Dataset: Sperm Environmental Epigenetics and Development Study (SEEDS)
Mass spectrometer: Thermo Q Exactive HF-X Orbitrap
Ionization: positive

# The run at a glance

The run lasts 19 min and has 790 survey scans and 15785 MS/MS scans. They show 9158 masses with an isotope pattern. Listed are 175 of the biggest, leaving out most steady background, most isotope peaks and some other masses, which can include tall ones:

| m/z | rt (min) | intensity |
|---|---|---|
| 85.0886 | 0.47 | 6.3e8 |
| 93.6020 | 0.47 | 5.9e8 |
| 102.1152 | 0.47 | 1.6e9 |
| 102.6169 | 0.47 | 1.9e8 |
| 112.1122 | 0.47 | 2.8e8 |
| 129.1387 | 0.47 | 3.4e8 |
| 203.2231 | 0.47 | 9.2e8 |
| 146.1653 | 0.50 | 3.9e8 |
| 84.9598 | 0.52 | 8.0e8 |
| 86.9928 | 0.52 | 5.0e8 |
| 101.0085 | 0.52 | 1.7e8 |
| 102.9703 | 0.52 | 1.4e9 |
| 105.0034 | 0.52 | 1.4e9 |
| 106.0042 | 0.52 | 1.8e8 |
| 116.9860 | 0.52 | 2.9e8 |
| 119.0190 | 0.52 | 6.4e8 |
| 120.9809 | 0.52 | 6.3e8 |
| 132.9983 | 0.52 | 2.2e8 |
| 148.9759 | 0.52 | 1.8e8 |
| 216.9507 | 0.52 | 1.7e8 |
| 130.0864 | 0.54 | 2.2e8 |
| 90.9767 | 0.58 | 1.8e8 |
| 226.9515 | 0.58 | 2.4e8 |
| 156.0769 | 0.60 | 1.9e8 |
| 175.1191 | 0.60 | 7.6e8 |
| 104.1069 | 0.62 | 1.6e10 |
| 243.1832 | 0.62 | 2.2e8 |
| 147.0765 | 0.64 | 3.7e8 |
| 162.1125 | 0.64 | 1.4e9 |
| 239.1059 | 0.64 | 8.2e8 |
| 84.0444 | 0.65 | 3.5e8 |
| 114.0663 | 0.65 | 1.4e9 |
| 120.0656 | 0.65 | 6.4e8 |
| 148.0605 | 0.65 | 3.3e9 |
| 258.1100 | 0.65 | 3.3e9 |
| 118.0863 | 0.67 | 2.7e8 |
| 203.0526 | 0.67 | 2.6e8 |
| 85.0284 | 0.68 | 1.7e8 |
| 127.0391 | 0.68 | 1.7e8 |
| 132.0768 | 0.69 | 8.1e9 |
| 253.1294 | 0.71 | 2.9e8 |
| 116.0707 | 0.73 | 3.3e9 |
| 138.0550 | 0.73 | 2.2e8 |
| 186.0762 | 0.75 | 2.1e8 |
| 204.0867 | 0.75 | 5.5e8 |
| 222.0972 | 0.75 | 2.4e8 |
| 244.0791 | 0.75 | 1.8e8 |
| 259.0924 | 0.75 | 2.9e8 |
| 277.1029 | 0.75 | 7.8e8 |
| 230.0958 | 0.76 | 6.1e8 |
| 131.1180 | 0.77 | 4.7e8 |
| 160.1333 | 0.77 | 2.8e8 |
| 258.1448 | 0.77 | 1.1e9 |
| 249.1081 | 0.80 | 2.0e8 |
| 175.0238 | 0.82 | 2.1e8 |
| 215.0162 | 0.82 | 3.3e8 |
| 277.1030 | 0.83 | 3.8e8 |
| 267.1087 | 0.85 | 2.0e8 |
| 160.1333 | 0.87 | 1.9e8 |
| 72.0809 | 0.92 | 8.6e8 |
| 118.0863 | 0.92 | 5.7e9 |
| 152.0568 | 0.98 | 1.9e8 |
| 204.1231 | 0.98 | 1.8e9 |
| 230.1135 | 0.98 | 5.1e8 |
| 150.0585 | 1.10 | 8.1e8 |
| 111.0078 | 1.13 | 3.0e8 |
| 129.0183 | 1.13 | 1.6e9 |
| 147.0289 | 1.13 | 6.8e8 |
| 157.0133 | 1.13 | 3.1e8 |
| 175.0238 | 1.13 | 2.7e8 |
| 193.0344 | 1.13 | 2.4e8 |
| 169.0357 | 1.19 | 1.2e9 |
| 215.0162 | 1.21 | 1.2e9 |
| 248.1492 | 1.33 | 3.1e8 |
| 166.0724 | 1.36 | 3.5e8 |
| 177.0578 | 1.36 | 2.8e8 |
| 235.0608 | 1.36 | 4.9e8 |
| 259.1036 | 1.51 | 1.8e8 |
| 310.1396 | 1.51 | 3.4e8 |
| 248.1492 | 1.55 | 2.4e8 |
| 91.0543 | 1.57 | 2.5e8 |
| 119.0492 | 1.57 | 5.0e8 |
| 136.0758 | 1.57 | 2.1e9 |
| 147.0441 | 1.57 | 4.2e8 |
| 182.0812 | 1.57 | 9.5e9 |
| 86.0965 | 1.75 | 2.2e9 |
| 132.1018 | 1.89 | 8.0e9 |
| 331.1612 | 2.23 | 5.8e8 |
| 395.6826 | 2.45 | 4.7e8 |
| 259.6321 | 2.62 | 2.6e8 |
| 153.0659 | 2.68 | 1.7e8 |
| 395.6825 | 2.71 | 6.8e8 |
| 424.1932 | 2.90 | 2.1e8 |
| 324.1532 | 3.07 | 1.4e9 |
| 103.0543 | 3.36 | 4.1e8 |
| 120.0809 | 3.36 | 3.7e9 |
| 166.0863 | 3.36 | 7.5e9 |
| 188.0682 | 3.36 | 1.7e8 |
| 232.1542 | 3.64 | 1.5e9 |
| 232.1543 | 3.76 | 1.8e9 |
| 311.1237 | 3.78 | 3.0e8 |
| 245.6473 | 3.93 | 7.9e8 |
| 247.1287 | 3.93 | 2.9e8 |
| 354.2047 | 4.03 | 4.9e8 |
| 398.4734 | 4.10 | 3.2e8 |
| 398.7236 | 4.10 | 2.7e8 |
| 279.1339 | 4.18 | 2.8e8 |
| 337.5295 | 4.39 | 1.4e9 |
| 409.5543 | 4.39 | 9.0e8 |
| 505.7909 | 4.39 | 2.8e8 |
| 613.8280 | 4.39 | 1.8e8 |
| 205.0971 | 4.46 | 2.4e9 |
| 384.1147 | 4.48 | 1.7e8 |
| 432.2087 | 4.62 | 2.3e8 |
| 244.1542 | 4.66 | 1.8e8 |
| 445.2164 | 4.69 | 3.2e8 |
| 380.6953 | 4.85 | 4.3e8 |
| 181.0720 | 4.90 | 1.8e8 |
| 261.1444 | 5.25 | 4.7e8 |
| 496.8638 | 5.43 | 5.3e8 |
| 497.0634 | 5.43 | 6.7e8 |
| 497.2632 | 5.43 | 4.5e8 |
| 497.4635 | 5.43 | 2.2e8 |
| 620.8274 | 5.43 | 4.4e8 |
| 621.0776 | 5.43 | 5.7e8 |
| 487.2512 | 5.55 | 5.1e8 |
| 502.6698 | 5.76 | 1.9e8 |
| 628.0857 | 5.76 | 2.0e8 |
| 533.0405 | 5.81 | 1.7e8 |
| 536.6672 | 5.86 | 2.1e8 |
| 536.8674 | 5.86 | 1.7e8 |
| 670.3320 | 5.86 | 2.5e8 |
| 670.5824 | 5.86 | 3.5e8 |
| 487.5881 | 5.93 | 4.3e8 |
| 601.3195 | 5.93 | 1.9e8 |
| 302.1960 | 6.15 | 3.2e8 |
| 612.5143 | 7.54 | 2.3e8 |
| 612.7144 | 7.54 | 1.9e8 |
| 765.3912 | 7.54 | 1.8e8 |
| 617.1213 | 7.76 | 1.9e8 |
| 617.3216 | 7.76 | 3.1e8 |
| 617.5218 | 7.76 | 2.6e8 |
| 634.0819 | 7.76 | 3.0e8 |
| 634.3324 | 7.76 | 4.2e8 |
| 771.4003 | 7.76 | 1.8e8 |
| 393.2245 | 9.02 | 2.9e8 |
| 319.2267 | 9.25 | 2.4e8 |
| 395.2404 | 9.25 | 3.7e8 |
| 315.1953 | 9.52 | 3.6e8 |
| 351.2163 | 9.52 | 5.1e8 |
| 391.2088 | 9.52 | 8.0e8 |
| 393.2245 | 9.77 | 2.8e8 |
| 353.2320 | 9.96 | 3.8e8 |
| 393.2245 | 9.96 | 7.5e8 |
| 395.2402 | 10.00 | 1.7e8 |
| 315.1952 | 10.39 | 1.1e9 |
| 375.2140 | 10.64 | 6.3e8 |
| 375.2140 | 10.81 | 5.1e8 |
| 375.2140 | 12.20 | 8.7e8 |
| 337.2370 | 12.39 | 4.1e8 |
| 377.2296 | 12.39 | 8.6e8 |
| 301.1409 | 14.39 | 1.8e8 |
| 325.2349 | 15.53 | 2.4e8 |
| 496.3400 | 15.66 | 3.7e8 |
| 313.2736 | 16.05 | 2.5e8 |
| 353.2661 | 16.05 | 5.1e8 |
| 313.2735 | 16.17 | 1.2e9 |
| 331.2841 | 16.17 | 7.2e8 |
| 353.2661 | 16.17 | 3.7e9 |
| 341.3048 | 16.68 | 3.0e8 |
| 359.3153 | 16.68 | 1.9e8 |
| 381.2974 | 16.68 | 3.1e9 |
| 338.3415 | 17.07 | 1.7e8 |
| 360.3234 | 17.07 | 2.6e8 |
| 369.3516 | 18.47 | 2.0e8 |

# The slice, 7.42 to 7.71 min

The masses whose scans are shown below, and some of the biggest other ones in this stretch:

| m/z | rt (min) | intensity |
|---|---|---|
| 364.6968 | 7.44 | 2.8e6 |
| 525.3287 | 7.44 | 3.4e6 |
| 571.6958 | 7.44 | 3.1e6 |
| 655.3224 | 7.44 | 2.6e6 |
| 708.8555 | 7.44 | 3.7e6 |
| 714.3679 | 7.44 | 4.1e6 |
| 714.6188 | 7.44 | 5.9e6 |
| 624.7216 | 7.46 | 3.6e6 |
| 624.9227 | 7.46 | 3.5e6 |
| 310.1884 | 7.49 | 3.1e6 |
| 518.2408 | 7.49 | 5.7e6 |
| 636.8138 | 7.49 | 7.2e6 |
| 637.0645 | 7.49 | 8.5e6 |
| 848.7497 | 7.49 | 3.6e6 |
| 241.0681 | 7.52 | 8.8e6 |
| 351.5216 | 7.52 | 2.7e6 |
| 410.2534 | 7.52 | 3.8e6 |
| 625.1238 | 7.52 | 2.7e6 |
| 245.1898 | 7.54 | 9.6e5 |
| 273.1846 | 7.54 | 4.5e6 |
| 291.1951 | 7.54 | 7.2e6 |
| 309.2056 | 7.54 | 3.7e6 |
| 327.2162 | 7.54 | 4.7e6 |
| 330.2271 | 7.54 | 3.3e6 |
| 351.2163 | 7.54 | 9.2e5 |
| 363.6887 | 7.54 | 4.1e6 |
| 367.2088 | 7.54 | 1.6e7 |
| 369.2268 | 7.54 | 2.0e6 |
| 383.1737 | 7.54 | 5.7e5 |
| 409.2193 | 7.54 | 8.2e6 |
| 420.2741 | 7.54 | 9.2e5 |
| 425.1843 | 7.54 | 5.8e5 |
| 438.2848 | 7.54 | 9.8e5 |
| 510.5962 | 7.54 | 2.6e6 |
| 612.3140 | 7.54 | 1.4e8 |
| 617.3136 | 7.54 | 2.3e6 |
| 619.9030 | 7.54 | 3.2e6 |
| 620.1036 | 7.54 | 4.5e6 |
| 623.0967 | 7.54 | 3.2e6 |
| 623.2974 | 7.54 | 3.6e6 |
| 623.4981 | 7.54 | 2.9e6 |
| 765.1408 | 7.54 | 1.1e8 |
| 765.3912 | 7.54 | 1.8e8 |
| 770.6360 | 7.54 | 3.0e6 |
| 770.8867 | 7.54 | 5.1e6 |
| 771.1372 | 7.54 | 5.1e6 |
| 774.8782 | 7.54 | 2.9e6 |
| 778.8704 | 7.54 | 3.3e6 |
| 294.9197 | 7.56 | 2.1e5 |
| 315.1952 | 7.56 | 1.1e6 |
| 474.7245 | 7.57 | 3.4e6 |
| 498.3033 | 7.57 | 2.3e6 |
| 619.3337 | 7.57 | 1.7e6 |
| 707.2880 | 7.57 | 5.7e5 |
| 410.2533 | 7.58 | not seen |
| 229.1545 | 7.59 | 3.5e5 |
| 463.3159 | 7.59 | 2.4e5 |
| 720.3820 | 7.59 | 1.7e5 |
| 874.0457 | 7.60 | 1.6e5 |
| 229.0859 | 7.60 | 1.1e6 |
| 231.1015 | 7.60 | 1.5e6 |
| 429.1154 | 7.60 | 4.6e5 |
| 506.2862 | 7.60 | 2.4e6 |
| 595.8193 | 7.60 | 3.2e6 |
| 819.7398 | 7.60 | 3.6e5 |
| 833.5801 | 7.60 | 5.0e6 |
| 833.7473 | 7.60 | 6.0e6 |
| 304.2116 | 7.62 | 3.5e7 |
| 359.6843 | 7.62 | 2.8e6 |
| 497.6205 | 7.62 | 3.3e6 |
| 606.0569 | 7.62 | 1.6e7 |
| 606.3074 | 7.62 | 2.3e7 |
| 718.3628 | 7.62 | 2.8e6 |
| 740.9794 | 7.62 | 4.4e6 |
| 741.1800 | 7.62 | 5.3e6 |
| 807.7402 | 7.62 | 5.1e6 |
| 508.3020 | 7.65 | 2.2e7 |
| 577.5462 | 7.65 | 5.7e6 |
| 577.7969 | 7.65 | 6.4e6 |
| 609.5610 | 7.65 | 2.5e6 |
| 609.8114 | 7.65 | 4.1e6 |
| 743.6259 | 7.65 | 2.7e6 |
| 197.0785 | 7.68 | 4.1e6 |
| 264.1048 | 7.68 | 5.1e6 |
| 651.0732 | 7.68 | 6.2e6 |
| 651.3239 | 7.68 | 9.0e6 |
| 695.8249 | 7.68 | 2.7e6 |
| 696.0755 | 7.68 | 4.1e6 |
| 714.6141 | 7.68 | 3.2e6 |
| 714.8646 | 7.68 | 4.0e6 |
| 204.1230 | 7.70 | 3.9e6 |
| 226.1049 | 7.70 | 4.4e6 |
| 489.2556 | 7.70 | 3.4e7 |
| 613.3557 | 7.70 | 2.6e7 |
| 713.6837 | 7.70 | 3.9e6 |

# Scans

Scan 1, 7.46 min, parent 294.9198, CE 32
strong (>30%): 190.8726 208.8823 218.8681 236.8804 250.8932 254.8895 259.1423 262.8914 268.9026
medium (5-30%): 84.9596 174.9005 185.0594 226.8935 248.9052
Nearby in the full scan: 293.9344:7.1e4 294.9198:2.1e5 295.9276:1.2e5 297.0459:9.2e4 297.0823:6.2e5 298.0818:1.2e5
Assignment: Likely inorganic or metal-containing ion. Confidence 0.80.

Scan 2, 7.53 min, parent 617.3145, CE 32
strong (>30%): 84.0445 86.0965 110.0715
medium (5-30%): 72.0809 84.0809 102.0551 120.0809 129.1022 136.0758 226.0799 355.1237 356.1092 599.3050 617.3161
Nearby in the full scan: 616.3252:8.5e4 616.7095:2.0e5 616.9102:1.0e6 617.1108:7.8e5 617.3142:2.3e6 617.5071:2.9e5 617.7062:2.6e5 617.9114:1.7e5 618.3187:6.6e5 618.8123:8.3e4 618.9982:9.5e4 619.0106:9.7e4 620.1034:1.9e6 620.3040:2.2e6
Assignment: C26H45N6O11+; most likely C26H44N6O11 as [M+H]+. No structure assigned. A better scan would help confirm this. Confidence 0.91. The spectrum may be mixed.

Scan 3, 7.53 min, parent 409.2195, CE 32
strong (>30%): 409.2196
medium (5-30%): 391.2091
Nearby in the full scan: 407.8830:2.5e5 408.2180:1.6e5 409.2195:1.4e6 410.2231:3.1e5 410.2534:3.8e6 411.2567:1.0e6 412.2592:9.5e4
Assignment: C20H34NaO7+; most likely C20H34O7 as [M+Na]+. No structure assigned. Confidence 0.96.
Candidates for C20H34O7 [M+Na]+, with the chance of each:
Rhodojaponin VI, CC1(O)CC23CC(O)C4(O)C(C(O)C(O)C4(C)C)C(C)(O)C2CCC1C3O: 0.12
CC(O)CCCC(O)C=CC1C(O)CC(O)C1CC(=O)CCCCC(=O)O: 0.11
Kalmitoxin I, CC1(O)CC23C(O)C1CCC2C(C)(O)C1CC(O)C(C)(C)C1(O)C(O)C3O: 0.05
other: 0.72

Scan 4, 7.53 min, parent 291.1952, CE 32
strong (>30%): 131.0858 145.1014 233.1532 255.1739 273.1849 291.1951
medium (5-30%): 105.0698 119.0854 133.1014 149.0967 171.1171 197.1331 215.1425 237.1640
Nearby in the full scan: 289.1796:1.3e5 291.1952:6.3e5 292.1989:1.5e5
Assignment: Ion formula C18H27O3+; adduct and structure open. Confidence 0.99.

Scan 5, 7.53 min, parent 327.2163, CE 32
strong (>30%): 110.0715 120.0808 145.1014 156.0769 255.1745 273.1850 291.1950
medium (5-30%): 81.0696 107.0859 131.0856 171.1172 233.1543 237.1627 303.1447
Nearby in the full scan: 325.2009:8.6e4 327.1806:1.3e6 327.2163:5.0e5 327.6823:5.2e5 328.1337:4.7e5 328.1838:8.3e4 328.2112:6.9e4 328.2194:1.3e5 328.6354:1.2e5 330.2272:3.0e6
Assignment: Precursor loses 2 H2O to 291.1950, 3 H2O to 273.1850. By mass alone: 171.1172 C13H15+, 145.1014 C11H13+, 120.0808 C8H10N+, 110.0715 C5H8N3+, 107.0859 C8H11+. The spectrum may be mixed.

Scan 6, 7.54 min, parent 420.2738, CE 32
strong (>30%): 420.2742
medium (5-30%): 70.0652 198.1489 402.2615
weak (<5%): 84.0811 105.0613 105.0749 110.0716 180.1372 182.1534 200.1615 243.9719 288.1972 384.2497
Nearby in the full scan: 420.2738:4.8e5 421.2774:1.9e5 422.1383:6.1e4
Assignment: Tentative composition C24H38NO5+. Confidence 0.66.

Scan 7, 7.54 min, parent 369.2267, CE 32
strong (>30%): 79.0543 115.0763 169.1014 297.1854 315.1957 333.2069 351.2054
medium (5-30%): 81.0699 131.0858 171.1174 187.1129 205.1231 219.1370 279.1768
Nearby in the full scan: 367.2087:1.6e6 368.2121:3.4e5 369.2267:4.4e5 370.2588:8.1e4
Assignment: Precursor loses 2 H2O to 333.2069, 3 H2O to 315.1957. C20H33O6+; most likely C20H32O6 as [M+H]+. No structure assigned. Confidence 0.74.

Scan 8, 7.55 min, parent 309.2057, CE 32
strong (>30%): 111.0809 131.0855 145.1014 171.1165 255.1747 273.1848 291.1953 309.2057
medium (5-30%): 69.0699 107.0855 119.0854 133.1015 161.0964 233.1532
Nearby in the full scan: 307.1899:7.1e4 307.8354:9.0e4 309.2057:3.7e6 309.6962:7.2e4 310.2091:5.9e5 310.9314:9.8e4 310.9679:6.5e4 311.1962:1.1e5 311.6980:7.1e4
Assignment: Ion formula C18H29O4+; adduct and structure open. Confidence 1.00.

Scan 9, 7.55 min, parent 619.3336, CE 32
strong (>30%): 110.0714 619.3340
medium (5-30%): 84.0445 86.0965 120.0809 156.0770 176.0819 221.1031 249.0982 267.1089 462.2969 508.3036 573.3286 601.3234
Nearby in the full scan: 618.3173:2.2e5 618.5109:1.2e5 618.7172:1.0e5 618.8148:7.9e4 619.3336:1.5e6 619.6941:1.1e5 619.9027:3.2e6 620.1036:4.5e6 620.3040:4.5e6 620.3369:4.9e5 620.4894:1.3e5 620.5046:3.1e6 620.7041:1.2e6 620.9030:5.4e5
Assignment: Precursor loses H2O to 601.3234. By mass alone: 156.0770 C6H10N3O2+, 120.0809 C8H10N+, 110.0714 C5H8N3+, 86.0965 C5H12N+, 84.0445 C4H6NO+. Candidate ion formulas, none certain: C31H47N4O9+, score 0.64. Top candidate: [M+H]+ of C31H46N4O9. The spectrum may be mixed.

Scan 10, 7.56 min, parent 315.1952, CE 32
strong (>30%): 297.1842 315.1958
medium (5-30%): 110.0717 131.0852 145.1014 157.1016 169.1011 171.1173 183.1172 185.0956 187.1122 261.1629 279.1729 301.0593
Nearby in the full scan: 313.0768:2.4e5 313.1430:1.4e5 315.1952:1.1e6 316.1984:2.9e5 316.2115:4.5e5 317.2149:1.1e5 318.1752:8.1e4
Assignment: Ion formula C20H27O3+; adduct and structure open. Confidence 1.00.

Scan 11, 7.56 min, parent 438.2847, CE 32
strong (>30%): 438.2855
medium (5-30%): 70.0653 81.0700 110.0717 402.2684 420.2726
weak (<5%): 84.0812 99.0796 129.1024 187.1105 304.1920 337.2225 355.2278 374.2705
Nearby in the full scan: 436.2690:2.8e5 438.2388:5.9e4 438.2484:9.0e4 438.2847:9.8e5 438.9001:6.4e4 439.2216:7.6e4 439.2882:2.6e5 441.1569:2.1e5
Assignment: Tentative composition C24H40NO6+. Confidence 0.84.

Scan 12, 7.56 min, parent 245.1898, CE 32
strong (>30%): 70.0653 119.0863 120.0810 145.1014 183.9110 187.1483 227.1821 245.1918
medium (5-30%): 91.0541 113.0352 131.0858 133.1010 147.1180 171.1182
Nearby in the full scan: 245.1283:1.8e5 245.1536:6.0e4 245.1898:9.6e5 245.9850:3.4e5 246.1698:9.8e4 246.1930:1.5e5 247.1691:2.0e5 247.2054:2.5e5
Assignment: By mass alone: 145.1014 C11H13+, 133.1010 C10H13+, 131.0858 C10H11+, 91.0541 C7H7+.

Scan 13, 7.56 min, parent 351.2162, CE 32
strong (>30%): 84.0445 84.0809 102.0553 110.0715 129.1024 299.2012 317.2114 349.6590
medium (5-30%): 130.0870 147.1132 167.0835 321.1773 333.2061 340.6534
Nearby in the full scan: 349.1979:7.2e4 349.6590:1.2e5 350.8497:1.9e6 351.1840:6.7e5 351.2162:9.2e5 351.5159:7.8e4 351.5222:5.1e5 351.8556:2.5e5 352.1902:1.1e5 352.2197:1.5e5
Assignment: By mass alone: 129.1024 C6H13N2O+, 110.0715 C5H8N3+, 102.0553 C4H8NO2+, 84.0809 C5H10N+, 84.0445 C4H6NO+. The spectrum may be mixed.

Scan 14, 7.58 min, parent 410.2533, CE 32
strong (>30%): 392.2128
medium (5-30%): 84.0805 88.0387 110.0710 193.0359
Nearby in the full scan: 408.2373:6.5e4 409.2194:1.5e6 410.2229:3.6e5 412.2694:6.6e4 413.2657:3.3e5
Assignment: Ion formula C22H36NO6+; adduct and structure open. A better scan would help confirm this.

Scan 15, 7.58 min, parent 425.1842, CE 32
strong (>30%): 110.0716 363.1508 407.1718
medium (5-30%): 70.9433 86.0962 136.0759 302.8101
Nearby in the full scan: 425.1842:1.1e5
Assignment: By mass alone: 136.0759 C8H10NO+, 110.0716 C5H8N3+, 86.0962 C5H12N+.

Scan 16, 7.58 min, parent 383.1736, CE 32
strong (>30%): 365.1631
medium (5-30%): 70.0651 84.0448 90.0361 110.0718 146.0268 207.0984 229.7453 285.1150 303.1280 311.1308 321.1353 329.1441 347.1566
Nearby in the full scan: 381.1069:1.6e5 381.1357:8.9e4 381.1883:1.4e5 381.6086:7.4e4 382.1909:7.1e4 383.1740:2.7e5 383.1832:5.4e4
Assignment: Precursor loses H2O to 365.1631. By mass alone: 84.0448 C4H6NO+, 70.0651 C4H8N+.

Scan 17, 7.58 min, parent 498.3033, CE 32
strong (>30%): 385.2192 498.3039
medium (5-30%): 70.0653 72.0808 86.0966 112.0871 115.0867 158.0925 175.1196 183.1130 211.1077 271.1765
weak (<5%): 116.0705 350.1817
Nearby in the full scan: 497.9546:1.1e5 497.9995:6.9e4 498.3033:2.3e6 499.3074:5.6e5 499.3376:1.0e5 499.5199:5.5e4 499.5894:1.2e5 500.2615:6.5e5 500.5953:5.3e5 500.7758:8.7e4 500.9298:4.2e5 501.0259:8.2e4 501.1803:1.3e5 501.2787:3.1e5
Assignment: By mass alone: 158.0925 C6H12N3O2+, 115.0867 C5H11N2O+, 112.0871 C5H10N3+, 72.0808 C4H10N+, 70.0653 C4H8N+.

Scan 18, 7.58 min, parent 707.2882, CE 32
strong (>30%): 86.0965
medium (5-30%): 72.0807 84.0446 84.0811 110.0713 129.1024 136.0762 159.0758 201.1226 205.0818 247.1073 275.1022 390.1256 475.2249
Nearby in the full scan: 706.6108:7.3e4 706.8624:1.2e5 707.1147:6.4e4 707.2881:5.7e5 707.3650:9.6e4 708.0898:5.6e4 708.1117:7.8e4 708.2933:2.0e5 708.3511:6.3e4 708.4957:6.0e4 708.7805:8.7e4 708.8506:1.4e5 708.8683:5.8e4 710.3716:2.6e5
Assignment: By mass alone: 136.0762 C8H10NO+, 129.1024 C6H13N2O+, 110.0713 C5H8N3+, 86.0965 C5H12N+, 84.0446 C4H6NO+. Candidate ion formulas, none certain: C33H42F2KN8O5+, score 0.85; C31H43N6O13+, score 0.15. Top candidate: [M+K]+ of C33H42F2N8O5.

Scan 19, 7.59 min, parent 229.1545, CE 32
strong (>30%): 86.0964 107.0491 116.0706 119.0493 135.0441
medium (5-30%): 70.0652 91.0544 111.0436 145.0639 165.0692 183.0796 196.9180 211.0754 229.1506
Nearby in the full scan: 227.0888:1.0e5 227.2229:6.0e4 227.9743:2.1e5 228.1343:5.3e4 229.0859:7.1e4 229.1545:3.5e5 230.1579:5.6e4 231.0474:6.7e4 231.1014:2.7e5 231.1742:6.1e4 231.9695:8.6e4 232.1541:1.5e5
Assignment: Tentative composition C11H21N2O3+. Confidence 0.73.

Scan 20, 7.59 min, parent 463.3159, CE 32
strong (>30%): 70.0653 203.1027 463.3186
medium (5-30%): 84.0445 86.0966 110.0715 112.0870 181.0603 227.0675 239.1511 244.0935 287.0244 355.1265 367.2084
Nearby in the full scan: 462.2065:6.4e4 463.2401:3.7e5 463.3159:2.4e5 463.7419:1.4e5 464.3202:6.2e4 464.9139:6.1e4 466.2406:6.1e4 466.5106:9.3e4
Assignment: By mass alone: 112.0870 C5H10N3+, 110.0715 C5H8N3+, 86.0966 C5H12N+, 84.0445 C4H6NO+, 70.0653 C4H8N+. The spectrum may be mixed.

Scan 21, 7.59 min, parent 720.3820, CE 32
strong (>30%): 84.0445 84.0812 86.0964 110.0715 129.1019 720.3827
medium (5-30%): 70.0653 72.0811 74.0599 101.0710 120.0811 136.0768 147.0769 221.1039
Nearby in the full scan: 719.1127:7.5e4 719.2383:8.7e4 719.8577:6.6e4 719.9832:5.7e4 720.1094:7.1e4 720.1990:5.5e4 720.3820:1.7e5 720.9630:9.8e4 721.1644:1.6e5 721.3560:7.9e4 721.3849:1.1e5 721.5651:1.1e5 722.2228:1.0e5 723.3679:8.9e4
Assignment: By mass alone: 110.0715 C5H8N3+, 86.0964 C5H12N+, 84.0812 C5H10N+, 84.0445 C4H6NO+, 72.0811 C4H10N+. Candidate ion formulas, none certain: C35H54N5O11+, score 0.15. The spectrum may be mixed.

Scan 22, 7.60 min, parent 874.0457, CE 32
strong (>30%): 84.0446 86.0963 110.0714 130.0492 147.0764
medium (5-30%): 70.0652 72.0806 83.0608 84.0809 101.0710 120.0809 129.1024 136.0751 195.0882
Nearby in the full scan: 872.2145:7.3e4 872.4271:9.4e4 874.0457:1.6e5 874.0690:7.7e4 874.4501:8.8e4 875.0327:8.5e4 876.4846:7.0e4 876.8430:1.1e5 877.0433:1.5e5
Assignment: By mass alone: 147.0764 C5H11N2O3+, 110.0714 C5H8N3+, 86.0963 C5H12N+, 84.0809 C5H10N+, 84.0446 C4H6NO+. The spectrum may be mixed.

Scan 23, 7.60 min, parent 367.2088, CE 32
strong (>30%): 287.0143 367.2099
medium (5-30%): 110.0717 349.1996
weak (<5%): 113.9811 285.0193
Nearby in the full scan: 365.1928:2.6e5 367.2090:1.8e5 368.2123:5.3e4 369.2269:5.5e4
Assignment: Precursor loses H2O to 349.1996. Ion formula C18H32NaO6+; adduct and structure open. A better scan would help confirm this.

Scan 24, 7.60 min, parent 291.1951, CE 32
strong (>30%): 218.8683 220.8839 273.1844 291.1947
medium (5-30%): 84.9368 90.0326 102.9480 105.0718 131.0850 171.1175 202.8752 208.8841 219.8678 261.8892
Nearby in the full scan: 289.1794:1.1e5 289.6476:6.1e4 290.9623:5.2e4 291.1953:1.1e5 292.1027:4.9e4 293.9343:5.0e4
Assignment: Precursor loses H2O to 273.1844. Ion formula C18H27O3+; adduct and structure open. A better scan would help confirm this. Much of the strong signal is not assigned to this ion.

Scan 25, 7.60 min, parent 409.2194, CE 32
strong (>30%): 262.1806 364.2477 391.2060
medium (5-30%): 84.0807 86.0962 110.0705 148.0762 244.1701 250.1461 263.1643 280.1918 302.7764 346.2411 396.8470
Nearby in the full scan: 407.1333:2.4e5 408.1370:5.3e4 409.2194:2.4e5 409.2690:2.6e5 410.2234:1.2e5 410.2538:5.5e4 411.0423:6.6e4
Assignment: By mass alone: 86.0962 C5H12N+, 84.0807 C5H10N+. The spectrum may be mixed.

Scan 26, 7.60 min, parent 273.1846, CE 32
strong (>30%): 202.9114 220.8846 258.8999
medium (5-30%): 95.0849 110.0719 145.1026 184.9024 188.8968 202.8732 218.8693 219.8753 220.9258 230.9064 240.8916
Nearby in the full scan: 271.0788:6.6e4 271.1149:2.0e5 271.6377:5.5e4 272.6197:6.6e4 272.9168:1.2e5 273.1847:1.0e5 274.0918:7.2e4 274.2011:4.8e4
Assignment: Ion formula C18H25O2+; adduct and structure open. A better scan would help confirm this. Much of the strong signal is not assigned to this ion. The spectrum may be mixed.

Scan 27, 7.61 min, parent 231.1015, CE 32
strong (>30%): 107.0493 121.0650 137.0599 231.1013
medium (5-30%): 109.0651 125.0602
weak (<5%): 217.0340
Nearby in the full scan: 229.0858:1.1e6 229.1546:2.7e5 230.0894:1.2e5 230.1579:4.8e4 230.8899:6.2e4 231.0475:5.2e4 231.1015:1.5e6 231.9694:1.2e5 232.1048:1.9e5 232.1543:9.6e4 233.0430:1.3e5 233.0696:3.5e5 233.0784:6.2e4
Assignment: Ion formula C14H15O3+; adduct and structure open. Confidence 1.00. Likely class: Stilbenes.

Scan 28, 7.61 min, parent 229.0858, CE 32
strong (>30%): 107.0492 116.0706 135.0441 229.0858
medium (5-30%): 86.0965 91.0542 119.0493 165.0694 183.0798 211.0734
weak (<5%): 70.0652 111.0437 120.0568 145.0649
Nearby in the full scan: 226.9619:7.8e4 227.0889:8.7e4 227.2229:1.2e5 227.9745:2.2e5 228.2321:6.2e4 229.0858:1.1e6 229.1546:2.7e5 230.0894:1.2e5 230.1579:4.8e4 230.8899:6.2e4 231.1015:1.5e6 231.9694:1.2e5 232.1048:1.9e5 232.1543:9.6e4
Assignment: Precursor loses CH2O2 to 183.0798, CH2O2 + H2O to 165.0694. By mass alone: 107.0492 C7H7O+, 91.0542 C7H7+, 86.0965 C5H12N+.

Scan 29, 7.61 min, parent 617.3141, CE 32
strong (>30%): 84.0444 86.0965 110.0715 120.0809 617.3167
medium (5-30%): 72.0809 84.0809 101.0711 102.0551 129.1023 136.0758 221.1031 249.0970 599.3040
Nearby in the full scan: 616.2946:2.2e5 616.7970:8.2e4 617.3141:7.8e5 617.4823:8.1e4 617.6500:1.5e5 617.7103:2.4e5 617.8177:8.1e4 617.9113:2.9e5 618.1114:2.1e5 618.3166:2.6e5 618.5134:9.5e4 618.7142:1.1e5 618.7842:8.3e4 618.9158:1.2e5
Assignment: C26H45N6O11+; most likely C26H44N6O11 as [M+H]+. No structure assigned. A better scan would help confirm this. Confidence 0.91. The spectrum may be mixed.

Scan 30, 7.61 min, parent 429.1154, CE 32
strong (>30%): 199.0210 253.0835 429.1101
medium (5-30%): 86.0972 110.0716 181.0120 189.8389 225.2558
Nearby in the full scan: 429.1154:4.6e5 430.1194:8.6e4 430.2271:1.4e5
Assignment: Ion formula C20H22NaO9+; adduct and structure open. Confidence 0.99.

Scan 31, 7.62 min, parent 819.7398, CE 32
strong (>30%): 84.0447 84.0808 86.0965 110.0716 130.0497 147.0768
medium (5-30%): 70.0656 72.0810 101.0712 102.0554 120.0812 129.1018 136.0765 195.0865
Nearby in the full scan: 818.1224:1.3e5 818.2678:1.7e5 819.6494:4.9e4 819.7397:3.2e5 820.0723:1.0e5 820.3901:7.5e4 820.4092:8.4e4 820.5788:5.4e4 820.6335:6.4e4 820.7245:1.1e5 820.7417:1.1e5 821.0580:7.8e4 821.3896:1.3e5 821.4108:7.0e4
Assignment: By mass alone: 147.0768 C5H11N2O3+, 130.0497 C5H8NO3+, 110.0716 C5H8N3+, 86.0965 C5H12N+, 84.0447 C4H6NO+.

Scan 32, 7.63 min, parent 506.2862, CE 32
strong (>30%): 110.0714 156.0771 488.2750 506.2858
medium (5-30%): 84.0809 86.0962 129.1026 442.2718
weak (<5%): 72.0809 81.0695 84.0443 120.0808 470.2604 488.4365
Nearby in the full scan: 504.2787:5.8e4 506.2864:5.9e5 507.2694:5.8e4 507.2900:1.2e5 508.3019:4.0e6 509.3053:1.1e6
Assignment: Precursor loses H2O to 488.2750, CH2O2 + H2O to 442.2718. C26H40N3O7+; most likely C26H39N3O7 as [M+H]+. No structure assigned. Confidence 0.78.

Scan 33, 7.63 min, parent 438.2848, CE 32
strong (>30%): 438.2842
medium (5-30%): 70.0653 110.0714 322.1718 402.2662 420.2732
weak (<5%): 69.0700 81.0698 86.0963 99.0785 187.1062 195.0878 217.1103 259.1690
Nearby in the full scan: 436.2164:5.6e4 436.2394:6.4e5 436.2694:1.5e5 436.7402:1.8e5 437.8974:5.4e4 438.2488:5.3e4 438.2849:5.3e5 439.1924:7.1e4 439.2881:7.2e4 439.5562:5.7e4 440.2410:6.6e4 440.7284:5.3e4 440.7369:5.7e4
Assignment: Tentative composition C24H40NO6+. A better scan would help confirm this. Confidence 0.69.

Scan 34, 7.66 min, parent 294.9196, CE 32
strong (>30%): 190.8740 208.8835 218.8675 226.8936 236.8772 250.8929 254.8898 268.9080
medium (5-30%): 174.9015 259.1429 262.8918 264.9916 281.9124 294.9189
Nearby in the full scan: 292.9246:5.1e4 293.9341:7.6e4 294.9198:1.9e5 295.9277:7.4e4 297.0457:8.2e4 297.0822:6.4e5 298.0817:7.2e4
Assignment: Likely inorganic or metal-containing ion. Confidence 0.80.

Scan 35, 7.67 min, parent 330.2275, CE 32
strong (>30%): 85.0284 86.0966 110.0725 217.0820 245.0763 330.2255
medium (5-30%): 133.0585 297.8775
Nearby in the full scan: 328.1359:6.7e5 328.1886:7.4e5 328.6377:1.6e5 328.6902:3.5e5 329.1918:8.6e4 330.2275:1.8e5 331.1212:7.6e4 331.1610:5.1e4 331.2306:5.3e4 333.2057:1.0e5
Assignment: By mass alone: 86.0966 C5H12N+, 85.0284 C4H5O2+.

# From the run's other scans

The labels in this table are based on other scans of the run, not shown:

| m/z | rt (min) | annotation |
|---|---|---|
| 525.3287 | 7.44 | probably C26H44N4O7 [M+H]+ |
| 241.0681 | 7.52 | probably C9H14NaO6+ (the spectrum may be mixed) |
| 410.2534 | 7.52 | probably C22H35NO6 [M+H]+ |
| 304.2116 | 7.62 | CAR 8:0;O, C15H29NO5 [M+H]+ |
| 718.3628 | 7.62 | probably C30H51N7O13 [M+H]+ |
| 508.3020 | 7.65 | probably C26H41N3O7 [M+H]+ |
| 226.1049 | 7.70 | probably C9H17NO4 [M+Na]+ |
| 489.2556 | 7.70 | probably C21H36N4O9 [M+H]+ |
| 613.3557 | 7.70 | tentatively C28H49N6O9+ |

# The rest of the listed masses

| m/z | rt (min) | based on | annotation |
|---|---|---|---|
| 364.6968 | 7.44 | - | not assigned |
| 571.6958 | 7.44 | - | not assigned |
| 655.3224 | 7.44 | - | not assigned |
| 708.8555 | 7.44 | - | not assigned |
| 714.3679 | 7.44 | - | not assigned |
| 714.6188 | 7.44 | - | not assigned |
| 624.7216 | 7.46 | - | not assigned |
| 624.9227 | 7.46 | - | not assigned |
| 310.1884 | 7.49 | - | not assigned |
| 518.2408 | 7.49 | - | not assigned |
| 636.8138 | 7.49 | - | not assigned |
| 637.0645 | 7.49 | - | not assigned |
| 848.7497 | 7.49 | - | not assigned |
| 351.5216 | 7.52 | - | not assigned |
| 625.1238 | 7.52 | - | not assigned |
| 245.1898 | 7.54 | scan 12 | not assigned |
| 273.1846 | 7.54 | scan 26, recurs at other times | probably C18H25O2+ (the spectrum may be mixed) (perhaps background, or a peak's tail) |
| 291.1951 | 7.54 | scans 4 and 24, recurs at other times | C18H27O3+ (perhaps background, or a peak's tail) |
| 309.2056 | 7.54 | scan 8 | C18H29O4+ |
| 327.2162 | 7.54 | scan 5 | not assigned |
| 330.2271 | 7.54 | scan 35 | not assigned |
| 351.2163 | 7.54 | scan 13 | not assigned |
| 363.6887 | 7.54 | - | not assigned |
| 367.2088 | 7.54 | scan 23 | probably C18H32NaO6+ |
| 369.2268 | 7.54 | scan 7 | probably C20H32O6 [M+H]+ |
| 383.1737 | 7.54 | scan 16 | not assigned |
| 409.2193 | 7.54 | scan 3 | probably C20H34O7 [M+Na]+ |
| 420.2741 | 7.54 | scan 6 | tentatively C24H38NO5+ |
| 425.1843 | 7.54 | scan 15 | not assigned |
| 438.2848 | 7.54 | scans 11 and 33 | tentatively C24H40NO6+ |
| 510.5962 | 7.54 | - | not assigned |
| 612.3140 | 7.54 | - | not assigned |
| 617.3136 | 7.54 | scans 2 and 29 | probably C26H44N6O11 [M+H]+ (the spectrum may be mixed) |
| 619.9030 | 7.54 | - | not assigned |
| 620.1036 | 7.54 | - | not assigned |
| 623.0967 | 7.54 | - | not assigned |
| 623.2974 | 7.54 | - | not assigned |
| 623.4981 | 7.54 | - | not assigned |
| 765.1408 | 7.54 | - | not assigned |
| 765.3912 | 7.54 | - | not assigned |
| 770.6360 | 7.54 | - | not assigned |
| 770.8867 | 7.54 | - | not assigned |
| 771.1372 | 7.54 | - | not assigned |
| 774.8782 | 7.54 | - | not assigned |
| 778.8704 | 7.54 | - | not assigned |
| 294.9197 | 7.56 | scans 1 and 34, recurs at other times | probably an inorganic or metal-containing ion (perhaps background, or a peak's tail) |
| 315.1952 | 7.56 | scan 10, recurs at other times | C20H27O3+ (perhaps background, or a peak's tail) |
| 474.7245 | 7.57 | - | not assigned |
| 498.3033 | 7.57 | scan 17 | not assigned |
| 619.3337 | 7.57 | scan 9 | not assigned |
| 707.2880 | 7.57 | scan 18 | not assigned |
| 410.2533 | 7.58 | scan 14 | probably C22H36NO6+ (not in the survey scan, so doubtful) |
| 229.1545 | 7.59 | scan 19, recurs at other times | tentatively C11H21N2O3+ (perhaps background, or a peak's tail) |
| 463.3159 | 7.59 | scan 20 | not assigned |
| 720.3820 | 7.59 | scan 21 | not assigned |
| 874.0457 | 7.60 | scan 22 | not assigned |
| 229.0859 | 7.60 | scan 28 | not assigned |
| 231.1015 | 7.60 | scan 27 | C14H15O3+ |
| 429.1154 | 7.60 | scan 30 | C20H22NaO9+ |
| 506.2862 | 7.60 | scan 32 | probably C26H39N3O7 [M+H]+ |
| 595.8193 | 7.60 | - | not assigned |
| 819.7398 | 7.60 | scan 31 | not assigned |
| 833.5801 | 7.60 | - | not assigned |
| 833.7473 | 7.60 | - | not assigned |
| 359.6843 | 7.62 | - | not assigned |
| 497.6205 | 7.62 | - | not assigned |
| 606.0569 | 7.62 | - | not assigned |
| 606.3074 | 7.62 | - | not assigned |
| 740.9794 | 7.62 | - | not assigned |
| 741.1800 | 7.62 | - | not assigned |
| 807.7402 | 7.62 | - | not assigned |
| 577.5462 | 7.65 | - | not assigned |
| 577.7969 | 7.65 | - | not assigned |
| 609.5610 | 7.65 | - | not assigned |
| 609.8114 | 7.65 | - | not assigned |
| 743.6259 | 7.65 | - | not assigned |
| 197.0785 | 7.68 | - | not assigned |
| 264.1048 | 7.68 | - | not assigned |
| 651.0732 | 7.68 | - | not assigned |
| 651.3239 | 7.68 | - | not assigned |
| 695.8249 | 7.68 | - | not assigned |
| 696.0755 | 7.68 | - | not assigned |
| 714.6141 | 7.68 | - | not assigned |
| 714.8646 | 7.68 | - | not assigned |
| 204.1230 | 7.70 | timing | probably [M+H]+ of the molecule that gives 226.1049 (C9H17NO4) |
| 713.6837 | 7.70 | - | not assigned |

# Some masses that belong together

- At 7.70 min, 2 masses probably come from one molecule, C9H17NO4: 226.1049 [M+Na]+ and 204.1230 [M+H]+.